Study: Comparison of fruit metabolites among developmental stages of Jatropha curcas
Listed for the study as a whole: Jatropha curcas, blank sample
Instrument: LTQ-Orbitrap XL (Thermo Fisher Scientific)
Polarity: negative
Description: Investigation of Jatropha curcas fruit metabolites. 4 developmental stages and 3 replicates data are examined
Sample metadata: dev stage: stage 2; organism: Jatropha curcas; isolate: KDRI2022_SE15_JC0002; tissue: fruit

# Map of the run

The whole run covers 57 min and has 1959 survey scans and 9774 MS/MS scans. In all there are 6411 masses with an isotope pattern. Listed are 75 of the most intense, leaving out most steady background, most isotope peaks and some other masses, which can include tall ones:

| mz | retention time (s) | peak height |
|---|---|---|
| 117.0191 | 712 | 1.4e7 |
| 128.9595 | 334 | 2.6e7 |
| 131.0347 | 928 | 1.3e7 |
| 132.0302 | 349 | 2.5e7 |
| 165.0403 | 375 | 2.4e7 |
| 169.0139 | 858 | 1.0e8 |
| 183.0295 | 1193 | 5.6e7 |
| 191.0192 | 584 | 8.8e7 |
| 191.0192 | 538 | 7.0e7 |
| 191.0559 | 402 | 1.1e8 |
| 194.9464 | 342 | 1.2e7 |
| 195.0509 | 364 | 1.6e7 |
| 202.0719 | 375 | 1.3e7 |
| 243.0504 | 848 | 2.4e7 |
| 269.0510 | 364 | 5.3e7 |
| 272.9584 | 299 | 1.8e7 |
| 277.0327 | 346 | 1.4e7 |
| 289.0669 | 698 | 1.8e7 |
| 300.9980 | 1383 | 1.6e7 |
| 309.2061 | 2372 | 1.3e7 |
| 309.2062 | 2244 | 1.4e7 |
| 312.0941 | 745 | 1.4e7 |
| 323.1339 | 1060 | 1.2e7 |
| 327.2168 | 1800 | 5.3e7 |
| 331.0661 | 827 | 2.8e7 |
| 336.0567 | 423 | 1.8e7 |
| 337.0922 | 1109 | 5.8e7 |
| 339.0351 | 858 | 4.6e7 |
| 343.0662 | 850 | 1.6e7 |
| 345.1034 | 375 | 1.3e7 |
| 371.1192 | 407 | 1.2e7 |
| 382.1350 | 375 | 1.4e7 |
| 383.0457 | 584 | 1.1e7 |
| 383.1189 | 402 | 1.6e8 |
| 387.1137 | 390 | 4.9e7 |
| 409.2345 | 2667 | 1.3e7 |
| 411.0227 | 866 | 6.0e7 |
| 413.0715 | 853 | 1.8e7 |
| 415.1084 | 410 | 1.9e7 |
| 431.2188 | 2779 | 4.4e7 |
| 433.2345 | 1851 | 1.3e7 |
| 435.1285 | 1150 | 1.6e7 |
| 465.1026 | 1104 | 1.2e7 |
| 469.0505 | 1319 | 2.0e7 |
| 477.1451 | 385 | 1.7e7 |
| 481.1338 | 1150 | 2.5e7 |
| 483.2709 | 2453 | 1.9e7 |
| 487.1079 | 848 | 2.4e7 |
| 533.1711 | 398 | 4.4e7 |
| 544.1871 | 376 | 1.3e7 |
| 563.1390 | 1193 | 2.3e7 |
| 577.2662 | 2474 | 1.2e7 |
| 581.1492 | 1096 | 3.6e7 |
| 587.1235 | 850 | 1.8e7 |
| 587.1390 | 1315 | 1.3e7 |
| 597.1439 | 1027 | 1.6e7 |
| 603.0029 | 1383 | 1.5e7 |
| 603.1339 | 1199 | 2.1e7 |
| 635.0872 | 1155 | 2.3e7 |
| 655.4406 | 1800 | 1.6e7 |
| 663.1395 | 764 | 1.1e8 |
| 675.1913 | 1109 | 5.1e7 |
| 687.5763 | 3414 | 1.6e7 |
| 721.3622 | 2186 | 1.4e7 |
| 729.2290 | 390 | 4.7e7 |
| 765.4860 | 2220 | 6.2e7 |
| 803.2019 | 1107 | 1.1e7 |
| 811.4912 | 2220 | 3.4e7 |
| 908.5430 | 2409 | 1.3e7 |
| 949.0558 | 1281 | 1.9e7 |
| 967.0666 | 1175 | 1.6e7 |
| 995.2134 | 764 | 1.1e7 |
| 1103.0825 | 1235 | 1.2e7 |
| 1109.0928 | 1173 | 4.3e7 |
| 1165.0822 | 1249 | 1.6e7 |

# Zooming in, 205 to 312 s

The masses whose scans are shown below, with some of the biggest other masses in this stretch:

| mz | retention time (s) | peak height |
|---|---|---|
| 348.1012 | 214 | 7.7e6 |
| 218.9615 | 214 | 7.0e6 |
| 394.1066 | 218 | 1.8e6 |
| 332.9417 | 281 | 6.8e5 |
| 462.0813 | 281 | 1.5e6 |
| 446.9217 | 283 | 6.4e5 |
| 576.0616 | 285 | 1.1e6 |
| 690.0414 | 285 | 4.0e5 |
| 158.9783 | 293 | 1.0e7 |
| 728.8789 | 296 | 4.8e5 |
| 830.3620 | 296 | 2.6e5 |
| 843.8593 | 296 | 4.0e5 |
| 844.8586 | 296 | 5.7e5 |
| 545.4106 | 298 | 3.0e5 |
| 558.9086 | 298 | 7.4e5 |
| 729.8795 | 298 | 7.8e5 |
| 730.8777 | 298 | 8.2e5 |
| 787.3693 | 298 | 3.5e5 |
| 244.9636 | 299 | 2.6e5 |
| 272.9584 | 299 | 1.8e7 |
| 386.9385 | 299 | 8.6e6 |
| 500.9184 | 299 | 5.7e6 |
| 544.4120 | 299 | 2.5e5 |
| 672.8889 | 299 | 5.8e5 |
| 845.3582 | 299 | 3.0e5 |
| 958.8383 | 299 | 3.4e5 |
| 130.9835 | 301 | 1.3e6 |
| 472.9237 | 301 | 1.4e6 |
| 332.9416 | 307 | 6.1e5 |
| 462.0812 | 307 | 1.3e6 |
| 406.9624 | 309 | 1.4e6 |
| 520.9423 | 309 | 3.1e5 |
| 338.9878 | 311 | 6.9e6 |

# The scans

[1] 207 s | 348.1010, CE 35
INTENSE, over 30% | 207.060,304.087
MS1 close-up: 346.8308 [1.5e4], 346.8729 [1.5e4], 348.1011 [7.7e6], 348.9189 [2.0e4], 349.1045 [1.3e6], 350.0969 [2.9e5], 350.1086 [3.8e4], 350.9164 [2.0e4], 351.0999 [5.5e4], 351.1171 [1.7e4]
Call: [M-H]- of C16H19N3O4S; a weak lead is Ampicillin, CC1(C)SC2C(NC(=O)C(N)c3ccccc3)C(=O)N2C1C(=O)O or something close to it. This scan alone may not settle the call.
Peak assignments:
  207.060 C10H11N2OS-

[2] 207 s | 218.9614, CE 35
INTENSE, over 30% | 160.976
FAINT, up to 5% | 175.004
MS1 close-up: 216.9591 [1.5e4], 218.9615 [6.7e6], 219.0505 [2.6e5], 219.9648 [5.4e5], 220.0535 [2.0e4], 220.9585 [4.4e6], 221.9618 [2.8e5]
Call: Best ion formula, uncertain: C8H5Cl2O3-. This scan alone may not settle the call. Much of the strong signal is not assigned to this ion.

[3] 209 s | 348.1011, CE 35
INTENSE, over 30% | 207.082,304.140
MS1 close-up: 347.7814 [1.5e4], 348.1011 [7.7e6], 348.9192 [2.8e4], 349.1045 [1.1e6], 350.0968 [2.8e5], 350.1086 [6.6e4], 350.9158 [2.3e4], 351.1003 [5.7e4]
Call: [M-H]- of C16H19N3O4S; a weak lead is Ampicillin, CC1(C)SC2C(NC(=O)C(N)c3ccccc3)C(=O)N2C1C(=O)O or something close to it. This scan alone may not settle the call.

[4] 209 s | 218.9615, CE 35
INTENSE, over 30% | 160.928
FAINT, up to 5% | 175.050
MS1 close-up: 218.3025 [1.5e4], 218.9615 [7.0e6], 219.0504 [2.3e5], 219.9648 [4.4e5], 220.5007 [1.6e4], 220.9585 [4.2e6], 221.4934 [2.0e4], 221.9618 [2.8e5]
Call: Ion formula C8H5Cl2O3-; adduct and structure open. This scan alone may not settle the call. Much of the strong signal is not assigned to this ion.

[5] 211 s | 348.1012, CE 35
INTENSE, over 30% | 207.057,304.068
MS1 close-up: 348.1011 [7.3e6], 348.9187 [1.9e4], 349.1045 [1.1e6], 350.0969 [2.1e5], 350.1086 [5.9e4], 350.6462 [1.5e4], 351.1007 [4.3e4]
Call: [M-H]- of C16H19N3O4S; a weak lead is Ampicillin, CC1(C)SC2C(NC(=O)C(N)c3ccccc3)C(=O)N2C1C(=O)O or something close to it.
Ranked candidates for C16H19N3O4S [M-H]-:
  Ampicillin, CC1(C)SC2C(NC(=O)C(N)c3ccccc3)C(=O)N2C1C(=O)O 0.45
  Penicillin T, CC1(C)SC2C(NC(=O)Cc3ccc(N)cc3)C(=O)N2C1C(=O)O 0.07
  not listed 0.48
Peak assignments:
  304.068 C15H14NO4S-
  207.057 C13H7N2O-

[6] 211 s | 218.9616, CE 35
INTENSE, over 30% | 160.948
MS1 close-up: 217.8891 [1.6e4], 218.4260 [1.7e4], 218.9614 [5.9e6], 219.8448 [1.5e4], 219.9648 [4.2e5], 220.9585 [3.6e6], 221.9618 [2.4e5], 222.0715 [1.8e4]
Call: Best ion formula, uncertain: C8H5Cl2O3-. Much of the strong signal is not assigned to this ion.

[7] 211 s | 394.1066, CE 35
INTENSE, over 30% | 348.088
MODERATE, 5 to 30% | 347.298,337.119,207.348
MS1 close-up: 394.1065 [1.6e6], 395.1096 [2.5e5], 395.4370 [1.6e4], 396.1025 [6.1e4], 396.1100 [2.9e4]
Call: Best ion formula, uncertain: C17H20N3O6S-. Another ion of the same compound would help confirm this.

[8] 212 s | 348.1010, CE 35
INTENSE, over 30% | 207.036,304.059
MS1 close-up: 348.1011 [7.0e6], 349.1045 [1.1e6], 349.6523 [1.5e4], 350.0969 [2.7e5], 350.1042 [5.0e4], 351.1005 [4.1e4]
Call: [M-H]- of C16H19N3O4S; a weak lead is Ampicillin, CC1(C)SC2C(NC(=O)C(N)c3ccccc3)C(=O)N2C1C(=O)O or something close to it. This scan alone may not settle the call.

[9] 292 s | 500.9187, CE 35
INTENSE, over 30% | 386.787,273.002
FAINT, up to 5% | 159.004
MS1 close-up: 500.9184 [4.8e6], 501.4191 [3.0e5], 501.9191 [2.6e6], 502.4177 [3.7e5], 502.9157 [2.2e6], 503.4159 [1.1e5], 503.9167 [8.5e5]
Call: Reads as inorganic or metal-containing ion. This scan alone may not settle the call.

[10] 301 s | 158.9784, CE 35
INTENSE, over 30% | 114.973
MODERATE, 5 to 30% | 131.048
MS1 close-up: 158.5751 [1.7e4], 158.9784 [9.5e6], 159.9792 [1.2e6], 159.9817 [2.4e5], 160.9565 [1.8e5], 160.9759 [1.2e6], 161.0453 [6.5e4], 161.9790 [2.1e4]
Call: Reads as inorganic or metal-containing ion. This scan alone may not settle the call.

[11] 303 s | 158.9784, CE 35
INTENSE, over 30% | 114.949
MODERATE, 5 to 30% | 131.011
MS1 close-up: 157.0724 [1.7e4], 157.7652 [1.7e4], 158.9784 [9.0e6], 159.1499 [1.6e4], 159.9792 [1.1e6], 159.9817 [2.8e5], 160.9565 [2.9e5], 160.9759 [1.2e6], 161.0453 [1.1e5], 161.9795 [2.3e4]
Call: Reads as inorganic or metal-containing ion. This scan alone may not settle the call.

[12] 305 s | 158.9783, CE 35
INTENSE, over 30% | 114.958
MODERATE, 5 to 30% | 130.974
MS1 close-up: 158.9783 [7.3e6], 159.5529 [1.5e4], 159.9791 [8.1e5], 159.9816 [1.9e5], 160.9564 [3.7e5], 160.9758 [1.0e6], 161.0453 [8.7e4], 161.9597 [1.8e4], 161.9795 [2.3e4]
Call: Reads as inorganic or metal-containing ion. This scan alone may not settle the call.

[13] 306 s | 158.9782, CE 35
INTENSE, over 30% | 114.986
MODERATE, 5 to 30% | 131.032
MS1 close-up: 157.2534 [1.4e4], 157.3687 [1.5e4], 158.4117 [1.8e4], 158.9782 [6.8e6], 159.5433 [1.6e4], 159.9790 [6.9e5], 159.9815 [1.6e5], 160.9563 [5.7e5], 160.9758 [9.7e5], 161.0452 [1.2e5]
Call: Reads as inorganic or metal-containing ion. This scan alone may not settle the call.

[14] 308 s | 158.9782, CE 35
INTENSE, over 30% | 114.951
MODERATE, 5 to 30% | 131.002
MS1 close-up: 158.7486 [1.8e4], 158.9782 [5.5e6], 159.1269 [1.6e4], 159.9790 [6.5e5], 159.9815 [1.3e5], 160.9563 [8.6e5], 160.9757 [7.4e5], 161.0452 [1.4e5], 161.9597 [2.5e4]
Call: Reads as inorganic or metal-containing ion. This scan alone may not settle the call.

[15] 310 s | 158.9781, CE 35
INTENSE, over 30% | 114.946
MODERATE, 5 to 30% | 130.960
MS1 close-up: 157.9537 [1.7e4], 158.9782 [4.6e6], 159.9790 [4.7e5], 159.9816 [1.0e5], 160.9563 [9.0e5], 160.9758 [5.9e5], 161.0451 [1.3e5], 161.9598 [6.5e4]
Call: Reads as inorganic or metal-containing ion. This scan alone may not settle the call.

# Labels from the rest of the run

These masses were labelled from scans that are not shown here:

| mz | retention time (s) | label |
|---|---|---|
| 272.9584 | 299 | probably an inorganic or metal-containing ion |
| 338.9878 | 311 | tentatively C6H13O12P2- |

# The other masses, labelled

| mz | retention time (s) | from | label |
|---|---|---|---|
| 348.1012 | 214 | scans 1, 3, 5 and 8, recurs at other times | tentatively Ampicillin or an isomer, C16H19N3O4S [M-H]- (perhaps background, or a peak's tail) |
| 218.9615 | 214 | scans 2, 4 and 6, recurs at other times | tentatively C8H5Cl2O3- (the spectrum may be mixed) (perhaps background, or a peak's tail) |
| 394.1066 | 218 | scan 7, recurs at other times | tentatively C17H20N3O6S- (perhaps background, or a peak's tail) |
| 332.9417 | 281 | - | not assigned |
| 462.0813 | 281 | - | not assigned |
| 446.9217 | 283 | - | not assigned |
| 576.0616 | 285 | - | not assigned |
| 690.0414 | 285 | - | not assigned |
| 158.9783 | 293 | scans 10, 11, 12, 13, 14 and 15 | probably an inorganic or metal-containing ion |
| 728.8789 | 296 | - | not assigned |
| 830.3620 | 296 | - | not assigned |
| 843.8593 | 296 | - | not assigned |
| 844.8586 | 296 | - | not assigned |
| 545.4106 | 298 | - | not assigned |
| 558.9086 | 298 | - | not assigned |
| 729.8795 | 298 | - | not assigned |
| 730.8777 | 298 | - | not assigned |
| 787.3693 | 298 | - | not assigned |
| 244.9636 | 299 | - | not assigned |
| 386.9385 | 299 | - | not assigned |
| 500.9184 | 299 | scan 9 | probably an inorganic or metal-containing ion |
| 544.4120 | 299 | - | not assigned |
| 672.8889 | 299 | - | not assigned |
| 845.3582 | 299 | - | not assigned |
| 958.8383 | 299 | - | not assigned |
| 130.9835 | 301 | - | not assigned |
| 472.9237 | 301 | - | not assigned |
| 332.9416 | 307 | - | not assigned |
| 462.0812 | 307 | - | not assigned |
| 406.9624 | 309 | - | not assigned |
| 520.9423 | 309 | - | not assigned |